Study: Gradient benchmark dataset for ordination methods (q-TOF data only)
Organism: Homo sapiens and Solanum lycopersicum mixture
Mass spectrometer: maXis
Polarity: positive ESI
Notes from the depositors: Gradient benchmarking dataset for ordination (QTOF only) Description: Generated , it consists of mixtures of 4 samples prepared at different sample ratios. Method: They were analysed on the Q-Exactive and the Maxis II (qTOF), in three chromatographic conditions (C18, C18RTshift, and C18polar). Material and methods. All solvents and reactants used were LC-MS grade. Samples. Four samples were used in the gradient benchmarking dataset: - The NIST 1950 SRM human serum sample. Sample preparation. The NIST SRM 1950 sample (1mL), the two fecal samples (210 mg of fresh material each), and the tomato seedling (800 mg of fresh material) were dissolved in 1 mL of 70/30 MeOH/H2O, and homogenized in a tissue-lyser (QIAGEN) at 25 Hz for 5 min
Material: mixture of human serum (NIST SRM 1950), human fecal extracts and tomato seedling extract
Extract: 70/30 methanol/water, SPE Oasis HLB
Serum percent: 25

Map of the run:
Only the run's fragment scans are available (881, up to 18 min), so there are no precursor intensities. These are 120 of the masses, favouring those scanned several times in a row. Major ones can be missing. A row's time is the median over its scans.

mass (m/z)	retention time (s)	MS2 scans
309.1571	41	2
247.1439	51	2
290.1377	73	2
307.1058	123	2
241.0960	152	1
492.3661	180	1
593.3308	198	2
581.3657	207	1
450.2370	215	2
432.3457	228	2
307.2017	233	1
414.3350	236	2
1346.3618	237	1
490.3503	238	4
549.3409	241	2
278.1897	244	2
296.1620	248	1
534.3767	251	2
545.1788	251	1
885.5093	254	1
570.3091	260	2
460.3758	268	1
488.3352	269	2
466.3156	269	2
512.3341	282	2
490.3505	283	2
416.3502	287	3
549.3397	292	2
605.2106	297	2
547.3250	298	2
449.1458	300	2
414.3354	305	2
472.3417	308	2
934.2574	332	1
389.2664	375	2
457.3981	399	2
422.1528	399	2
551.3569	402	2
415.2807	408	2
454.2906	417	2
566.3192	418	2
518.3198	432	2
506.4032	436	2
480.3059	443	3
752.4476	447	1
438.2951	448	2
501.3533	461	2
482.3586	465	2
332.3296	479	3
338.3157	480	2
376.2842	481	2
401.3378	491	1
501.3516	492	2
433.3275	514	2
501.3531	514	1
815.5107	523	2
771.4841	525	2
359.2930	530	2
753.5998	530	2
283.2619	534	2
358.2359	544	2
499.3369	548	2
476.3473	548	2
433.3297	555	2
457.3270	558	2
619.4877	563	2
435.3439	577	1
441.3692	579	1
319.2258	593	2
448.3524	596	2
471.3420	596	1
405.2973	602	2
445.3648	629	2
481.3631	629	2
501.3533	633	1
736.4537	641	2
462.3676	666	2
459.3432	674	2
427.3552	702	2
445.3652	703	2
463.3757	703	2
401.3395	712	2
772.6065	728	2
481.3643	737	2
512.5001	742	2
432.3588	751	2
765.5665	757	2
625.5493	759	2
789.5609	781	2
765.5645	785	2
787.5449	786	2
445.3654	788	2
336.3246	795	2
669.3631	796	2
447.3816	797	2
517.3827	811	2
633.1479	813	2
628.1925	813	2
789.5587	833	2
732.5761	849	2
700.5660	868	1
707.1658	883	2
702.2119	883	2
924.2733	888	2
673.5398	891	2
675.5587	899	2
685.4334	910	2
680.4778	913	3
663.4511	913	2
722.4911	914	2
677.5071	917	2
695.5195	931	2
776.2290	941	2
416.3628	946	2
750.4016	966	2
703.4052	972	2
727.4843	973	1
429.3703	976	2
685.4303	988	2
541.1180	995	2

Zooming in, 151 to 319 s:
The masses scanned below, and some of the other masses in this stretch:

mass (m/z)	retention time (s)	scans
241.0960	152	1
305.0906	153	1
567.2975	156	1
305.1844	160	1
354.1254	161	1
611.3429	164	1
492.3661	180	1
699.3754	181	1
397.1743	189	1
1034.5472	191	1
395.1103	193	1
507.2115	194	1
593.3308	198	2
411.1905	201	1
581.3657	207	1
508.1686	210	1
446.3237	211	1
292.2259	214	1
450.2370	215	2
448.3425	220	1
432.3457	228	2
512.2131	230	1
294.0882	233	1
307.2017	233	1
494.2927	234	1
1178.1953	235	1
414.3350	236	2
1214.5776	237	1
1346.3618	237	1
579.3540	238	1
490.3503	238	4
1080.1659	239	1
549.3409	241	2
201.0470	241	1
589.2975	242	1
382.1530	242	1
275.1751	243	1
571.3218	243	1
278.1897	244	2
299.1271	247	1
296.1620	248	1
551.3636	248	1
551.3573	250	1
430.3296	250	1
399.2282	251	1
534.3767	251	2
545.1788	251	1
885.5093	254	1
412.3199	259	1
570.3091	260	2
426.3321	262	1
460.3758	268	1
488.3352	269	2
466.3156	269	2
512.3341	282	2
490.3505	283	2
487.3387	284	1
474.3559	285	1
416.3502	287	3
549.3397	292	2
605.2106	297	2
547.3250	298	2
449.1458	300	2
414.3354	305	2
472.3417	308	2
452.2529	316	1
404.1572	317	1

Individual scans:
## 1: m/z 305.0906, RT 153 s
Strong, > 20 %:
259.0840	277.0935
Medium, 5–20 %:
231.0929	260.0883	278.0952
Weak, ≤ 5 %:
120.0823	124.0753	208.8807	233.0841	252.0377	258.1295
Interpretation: Candidate ion formulas, none certain: C15H14FN2O4+, score 0.12.

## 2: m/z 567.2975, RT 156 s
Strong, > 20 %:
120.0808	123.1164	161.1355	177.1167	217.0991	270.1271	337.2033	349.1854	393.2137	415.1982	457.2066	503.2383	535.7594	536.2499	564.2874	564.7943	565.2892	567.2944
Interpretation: By mass alone: 123.1164 C9H15+, 120.0808 C8H10N+. Commonly read as 120.0808 (phenylalanine immonium), though other structures fit.

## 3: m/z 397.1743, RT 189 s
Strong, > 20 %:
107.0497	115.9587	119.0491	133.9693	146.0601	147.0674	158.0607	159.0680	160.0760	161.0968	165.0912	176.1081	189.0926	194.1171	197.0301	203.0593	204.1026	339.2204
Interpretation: Best ion formula, uncertain: C22H25N2O5+.
Fragment ions:
  204.1026 = C12H14NO2+ (C10H11NO3 lost)
  194.1171 = C11H16NO2+
  165.0912 = C10H13O2+
  161.0968 = C11H13O+
  160.0760 = C10H10NO+
  159.0680 = C10H9NO+•
  158.0607 = C10H8NO+
  147.0674 = C9H9NO+•
  146.0601 = C9H8NO+
  119.0491 = C8H7O+
  107.0497 = C7H7O+

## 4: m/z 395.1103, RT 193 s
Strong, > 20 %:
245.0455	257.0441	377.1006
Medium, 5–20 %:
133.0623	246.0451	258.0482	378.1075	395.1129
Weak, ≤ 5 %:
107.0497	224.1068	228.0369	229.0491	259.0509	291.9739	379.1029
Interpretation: Ion C22H19O7+, likely [M+H]+ of C22H18O7; structure open.
Fragment ions:
  395.1129 = C22H19O7+ precursor
  377.1006 = C22H17O6+ (H2O lost)
  257.0441 = C14H9O5+ (C8H10O2 lost)
  107.0497 = C7H7O+

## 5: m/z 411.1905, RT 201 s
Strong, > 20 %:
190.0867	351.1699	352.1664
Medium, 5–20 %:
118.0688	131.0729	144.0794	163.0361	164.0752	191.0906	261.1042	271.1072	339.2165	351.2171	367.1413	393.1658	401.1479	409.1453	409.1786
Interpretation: Ion C23H27N2O5+, likely [M+H]+ of C23H26N2O5; structure open.
Structure candidates for C23H26N2O5 [M+H]+, most likely first:
  19% COC(=O)C(CCc1ccccc1)NC1CCc2ccccc2N(CC(=O)O)C1=O (in silico)
  8% Quinaprilat, CC(NC(CCc1ccccc1)C(=O)O)C(=O)N1Cc2ccccc2CC1C(=O)O
  73% not listed
Fragment ions:
  352.1664 = C22H24O4+•
  351.1699 = C21H23N2O3+ (C2H4O2 lost)
  271.1072 = C15H15N2O3+ (C8H12O2 lost)
  190.0867 = C11H12NO2+

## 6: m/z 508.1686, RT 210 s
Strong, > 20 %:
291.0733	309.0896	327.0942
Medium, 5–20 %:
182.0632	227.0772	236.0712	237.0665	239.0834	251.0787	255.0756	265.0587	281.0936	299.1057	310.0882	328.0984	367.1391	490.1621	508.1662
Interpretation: Ion C26H26N3O8+, likely [M+H]+ of C26H25N3O8; structure open.
Fragment ions:
  508.1662 = C26H26N3O8+ precursor
  490.1621 = C26H24N3O7+ (H2O lost)
  327.0942 = C14H17NO8+•
  309.0896 = C22H13O2+ (C4H13N3O6 lost)
  299.1057 = C21H15O2+
  291.0733 = C14H13NO6+•
  255.0756 = C14H11N2O3+
  251.0787 = C12H13NO5+•
  237.0665 = C14H9N2O2+
  236.0712 = C15H10NO2+

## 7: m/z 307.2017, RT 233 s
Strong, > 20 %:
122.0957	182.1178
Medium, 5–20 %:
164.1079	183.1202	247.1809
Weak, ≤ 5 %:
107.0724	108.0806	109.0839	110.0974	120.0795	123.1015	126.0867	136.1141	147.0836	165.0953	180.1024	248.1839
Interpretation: Best ion formula, uncertain: C17H27N2O3+.
Fragment ions:
  247.1809 = C15H23N2O+ (C2H4O2 lost)
  182.1178 = C10H16NO2+ (C7H11NO lost)
  122.0957 = C8H12N+ (C9H15NO3 lost)

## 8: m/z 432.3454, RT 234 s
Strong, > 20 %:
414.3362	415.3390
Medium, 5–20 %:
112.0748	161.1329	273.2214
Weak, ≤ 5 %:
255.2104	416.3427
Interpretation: Tentatively CC1CNC2C(C)C3C(CC4C5CCC6CC(O)CCC6(C)C5CCC43C)OC2(O)C1 or a related isomer (C27H45NO3, [M+H]+). Class: Steroids and steroid derivatives.
Structure candidates for C27H45NO3 [M+H]+, most likely first:
  24% CC1CNC2C(C)C3C(CC4C5CCC6CC(O)CCC6(C)C5CCC43C)OC2(O)C1
  6% CC1CNC2(CC1O)OC1CC3C4CCC5CC(O)CCC5(C)C4CCC3(C)C1C2C
  3% Peimine, CC1CCC2N(C1)CC1C3CC4C(CC(O)C5CC(O)CCC54C)C3CCC1C2(C)O
  67% not listed
Fragment ions:
  414.3362 = C27H44NO2+ (H2O lost)
  273.2214 = C19H29O+ (C8H17NO2 lost)
  161.1329 = C12H17+
  112.0748 = C6H10NO+

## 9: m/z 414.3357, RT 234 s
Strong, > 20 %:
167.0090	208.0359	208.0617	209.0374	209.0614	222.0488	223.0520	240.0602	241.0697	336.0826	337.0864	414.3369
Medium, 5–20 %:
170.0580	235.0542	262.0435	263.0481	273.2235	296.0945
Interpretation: Best ion formula, uncertain: C27H44NO2+. A better scan would help confirm this. Some main peaks are unassigned, so the spectrum may be mixed.

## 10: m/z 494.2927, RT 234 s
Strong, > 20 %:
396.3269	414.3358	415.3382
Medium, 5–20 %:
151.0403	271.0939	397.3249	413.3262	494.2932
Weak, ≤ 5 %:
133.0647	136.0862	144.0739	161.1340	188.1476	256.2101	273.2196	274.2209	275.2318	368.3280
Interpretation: Ion C27H44NO5S+, likely [M+H]+ of C27H43NO5S; structure open.
Fragment ions:
  494.2932 = C27H44NO5S+ precursor
  414.3358 = C27H44NO2+ (SO3 lost)
  396.3269 = C27H42NO+ (H2O4S lost)
  273.2196 = C19H29O+

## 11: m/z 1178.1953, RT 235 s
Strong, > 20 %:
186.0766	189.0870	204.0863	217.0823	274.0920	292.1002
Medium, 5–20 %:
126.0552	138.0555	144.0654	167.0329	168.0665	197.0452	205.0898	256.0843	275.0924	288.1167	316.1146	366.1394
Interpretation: By mass alone: 144.0654 C6H10NO3+, 138.0555 C7H8NO2+, 126.0552 C6H8NO2+.

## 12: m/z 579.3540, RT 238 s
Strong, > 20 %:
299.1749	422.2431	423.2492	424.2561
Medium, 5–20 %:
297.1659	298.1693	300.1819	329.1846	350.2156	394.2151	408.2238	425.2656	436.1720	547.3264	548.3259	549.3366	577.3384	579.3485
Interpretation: Best ion formula, uncertain: C33H47N4O5+.
Fragment ions:
  579.3485 = C33H47N4O5+ precursor
  547.3264 = C32H43N4O4+ (CH4O lost)
  423.2492 = C25H33N3O3+•
  422.2431 = C25H32N3O3+ (C8H15NO2 lost)
  394.2151 = C25H30O4+•
  329.1846 = C19H25N2O3+
  300.1819 = C18H24N2O2+•
  299.1749 = C18H23N2O2+

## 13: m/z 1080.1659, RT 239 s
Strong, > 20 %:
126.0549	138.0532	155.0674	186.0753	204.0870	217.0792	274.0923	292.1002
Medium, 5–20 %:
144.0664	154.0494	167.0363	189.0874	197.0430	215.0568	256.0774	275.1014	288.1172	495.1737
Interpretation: By mass alone: 126.0549 C6H8NO2+.

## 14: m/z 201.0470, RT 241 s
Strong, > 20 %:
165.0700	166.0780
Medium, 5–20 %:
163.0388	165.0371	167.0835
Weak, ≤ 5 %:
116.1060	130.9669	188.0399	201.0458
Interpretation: Composition C13H10Cl+; not identified further.
Structure candidates for C13H11ClO [M+H-H2O]+, most likely first:
  39% 4-Chlorobenzhydrol, OC(c1ccccc1)c1ccc(Cl)cc1
  22% (2-chlorophenyl)(phenyl)methanol, OC(c1ccccc1)c1ccccc1Cl
  39% not listed
Fragment ions:
  201.0458 = C13H10Cl+ precursor
  166.0780 = C13H10+•
  165.0700 = C13H9+ (HCl lost)

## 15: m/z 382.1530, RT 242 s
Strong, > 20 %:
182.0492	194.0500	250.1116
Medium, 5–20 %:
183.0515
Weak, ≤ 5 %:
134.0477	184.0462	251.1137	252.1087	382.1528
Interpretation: Likely CSc1nc(NCC=C(C)C)c2ncn(C3OC(CO)C(O)C3O)c2n1 (C16H23N5O4S, [M+H]+). Class: Purine nucleosides.
Structure candidates for C16H23N5O4S [M+H]+, most likely first:
  74% CSc1nc(NCC=C(C)C)c2ncn(C3OC(CO)C(O)C3O)c2n1
  26% not listed
Fragment ions:
  382.1528 = C16H24N5O4S+ precursor
  250.1116 = C11H16N5S+ (piece *n1cnc2c(NCC=C(C)C)nc(SC)nc21)
  194.0500 = C7H8N5S+ (C9H16O4 lost)
  184.0462 = C5H6N5O3+ (C11H18OS lost)
  182.0492 = C6H8N5S+

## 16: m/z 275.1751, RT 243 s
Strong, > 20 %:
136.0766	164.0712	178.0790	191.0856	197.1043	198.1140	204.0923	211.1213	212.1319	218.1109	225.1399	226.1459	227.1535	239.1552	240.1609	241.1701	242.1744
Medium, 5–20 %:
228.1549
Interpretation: Candidate ion formulas, none certain: C16H23N2O2+, score 0.12. Neutral losses: 2 H2O to 239.1552.

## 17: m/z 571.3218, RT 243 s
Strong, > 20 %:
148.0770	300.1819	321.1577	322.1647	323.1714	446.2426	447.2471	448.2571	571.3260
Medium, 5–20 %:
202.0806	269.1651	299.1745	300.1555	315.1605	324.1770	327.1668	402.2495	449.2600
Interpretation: Best ion formula, uncertain: C32H44N4NaO4+.
Fragment ions:
  571.3260 = C32H44N4NaO4+ precursor
  447.2471 = C25H34N3NaO3+•
  402.2495 = C24H33N3NaO+ (C8H11NO3 lost)
  327.1668 = C17H24N2NaO3+
  321.1577 = C18H22N2NaO2+
  315.1605 = C20H19N4+
  299.1745 = C18H23N2O2+
  269.1651 = C17H21N2O+
  202.0806 = C5H13N3NaO4+

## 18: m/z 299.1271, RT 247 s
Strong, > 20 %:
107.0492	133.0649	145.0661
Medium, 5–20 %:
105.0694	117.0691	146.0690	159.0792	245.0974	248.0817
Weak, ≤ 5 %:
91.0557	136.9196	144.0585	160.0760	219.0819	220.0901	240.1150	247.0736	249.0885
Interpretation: Best ion formula, uncertain: C18H19O4+. A better scan would help confirm this.
Fragment ions:
  133.0649 = C9H9O+ (C9H10O3 lost)
  117.0691 = C9H9+ (C9H10O4 lost)
  107.0492 = C7H7O+ (C11H12O3 lost)
  105.0694 = C8H9+ (C10H10O4 lost)

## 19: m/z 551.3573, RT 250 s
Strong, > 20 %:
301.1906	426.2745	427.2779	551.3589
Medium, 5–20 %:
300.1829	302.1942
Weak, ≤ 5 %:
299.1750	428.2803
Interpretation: Best ion formula, uncertain: C32H47N4O4+.
Fragment ions:
  551.3589 = C32H47N4O4+ precursor
  426.2745 = C25H36N3O3+ (C7H11NO lost)
  301.1906 = C18H25N2O2+
  300.1829 = C18H24N2O2+•

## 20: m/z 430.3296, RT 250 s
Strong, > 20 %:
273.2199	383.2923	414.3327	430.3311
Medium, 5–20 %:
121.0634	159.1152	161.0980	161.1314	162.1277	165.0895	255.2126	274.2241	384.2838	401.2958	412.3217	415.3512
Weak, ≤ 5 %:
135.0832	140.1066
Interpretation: Ion C27H44NO3+, likely [M+H]+ of C27H43NO3; structure open. Class: Steroids and steroid derivatives. A better scan would help confirm this.
Structure candidates for C27H43NO3 [M+H]+, most likely first:
  9% CC1CNC2C(C)C3C(CC4C5CCC6CC(=O)CCC6(C)C5CCC43C)OC2(O)C1 (in silico)
  3% CC1CNC2C(C)C3CCC4C5CCC6CC(O)CCC6(C)C5CC4(C)C3OC23OC13
  3% CC1CNC2(OC3CC4C5CCC6CC(=O)CCC6(C)C5CCC4(C)C3C2C)C(O)C1 (in silico)
  85% not listed
Fragment ions:
  430.3311 = C27H44NO3+ precursor
  412.3217 = C27H42NO2+ (H2O lost)
  383.2923 = C26H39O2+ (CH5NO lost)
  273.2199 = C19H29O+ (C8H15NO2 lost)
  162.1277 = C11H16N+
  161.1314 = C12H17+
  140.1066 = C8H14NO+

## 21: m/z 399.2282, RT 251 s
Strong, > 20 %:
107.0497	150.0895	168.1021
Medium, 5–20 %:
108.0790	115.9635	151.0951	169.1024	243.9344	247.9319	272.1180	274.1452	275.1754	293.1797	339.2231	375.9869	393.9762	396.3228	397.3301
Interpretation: Ion C23H31N2O4+, likely [M+H]+ of C23H30N2O4; structure open. A better scan would help confirm this.
Fragment ions:
  275.1754 = C16H23N2O2+ (C7H8O2 lost)
  168.1021 = C9H14NO2+
  107.0497 = C7H7O+

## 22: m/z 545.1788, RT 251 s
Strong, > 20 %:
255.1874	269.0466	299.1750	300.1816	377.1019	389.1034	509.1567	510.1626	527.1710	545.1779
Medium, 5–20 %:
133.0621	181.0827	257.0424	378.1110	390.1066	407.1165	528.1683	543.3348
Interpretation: Neutral losses: H2O to 527.1710.

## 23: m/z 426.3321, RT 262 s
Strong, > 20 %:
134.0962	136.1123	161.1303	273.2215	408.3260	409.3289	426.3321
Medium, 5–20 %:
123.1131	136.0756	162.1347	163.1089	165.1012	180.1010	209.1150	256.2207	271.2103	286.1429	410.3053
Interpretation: By mass alone: 136.1123 C9H14N+, 136.0756 C8H10NO+, 134.0962 C9H12N+.

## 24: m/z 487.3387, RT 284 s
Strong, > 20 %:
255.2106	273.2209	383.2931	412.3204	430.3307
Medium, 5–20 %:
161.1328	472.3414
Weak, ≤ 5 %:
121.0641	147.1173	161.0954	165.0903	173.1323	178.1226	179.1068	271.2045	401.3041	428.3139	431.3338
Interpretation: Best ion formula, uncertain: C30H47O5+. This spectrum alone may not be enough to confirm it.

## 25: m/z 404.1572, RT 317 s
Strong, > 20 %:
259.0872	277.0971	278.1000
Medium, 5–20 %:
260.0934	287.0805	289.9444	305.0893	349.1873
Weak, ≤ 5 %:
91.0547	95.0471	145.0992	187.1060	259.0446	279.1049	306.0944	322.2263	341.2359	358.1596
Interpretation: Ion C23H22N3O4+, likely [M+H]+ of C23H21N3O4; structure open.
Fragment ions:
  287.0805 = C18H11N2O2+ (C5H11NO2 lost)
  277.0971 = C17H13N2O2+ (C6H9NO2 lost)
  259.0872 = C17H11N2O+ (C6H11NO3 lost)
  91.0547 = C7H7+

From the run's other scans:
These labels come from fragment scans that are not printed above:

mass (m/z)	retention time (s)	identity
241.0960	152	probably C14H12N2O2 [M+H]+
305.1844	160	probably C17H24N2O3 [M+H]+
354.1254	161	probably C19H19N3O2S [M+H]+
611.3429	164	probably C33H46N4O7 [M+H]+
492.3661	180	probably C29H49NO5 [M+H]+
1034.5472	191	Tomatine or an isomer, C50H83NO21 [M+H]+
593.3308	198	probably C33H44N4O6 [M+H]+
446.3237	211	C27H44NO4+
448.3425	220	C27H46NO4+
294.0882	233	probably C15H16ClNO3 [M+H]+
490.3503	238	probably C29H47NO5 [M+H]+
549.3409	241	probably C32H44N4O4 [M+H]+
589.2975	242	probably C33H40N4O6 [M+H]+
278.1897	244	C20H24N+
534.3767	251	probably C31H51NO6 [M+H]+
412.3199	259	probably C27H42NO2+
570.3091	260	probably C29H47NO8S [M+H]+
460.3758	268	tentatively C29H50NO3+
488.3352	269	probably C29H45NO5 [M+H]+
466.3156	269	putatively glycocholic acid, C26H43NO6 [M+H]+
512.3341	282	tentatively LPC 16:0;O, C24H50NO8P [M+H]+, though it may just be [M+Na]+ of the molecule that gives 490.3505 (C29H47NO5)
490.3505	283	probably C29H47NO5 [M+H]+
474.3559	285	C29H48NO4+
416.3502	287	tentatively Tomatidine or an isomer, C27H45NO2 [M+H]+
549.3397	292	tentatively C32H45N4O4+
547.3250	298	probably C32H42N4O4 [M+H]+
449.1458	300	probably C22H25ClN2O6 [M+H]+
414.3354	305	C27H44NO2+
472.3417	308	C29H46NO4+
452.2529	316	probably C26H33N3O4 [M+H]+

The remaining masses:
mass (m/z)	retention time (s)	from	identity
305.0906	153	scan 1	unassigned
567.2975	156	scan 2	unassigned
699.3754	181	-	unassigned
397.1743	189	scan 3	tentatively C22H25N2O5+
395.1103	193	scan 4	probably C22H18O7 [M+H]+
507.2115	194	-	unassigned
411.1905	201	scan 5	probably C23H26N2O5 [M+H]+
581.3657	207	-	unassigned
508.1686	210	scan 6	probably C26H25N3O8 [M+H]+
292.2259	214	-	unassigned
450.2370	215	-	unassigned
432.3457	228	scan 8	tentatively CC1CNC2C(C)C3C(CC4C5CCC6CC(O)CCC6(C)C5CCC43C)OC2(O)C1 or an isomer, C27H45NO3 [M+H]+
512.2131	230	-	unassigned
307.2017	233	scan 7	tentatively C17H27N2O3+
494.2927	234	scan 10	probably C27H43NO5S [M+H]+
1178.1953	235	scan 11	unassigned
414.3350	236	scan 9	tentatively C27H44NO2+ (the spectrum may be mixed)
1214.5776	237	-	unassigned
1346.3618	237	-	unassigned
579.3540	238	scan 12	tentatively C33H47N4O5+
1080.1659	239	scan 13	unassigned
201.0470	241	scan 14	C13H10Cl+
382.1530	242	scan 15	likely CSc1nc(NCC=C(C)C)c2ncn(C3OC(CO)C(O)C3O)c2n1, C16H23N5O4S [M+H]+
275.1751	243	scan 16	unassigned
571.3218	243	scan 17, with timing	probably [M+Na]+ of the molecule that gives 549.3409 (C32H44N4O4)
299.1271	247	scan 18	tentatively C18H19O4+
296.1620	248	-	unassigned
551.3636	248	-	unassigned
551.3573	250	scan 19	tentatively C32H47N4O4+
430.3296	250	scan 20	probably C27H43NO3 [M+H]+
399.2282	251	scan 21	probably C23H30N2O4 [M+H]+
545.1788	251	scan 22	unassigned
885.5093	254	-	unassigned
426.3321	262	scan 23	unassigned
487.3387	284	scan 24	tentatively C30H47O5+
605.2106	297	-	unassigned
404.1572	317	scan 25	probably C23H21N3O4 [M+H]+

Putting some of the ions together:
- At 241 s, 2 masses probably come from one molecule, C32H44N4O4: 549.3409 [M+H]+ and 571.3218 [M+Na]+.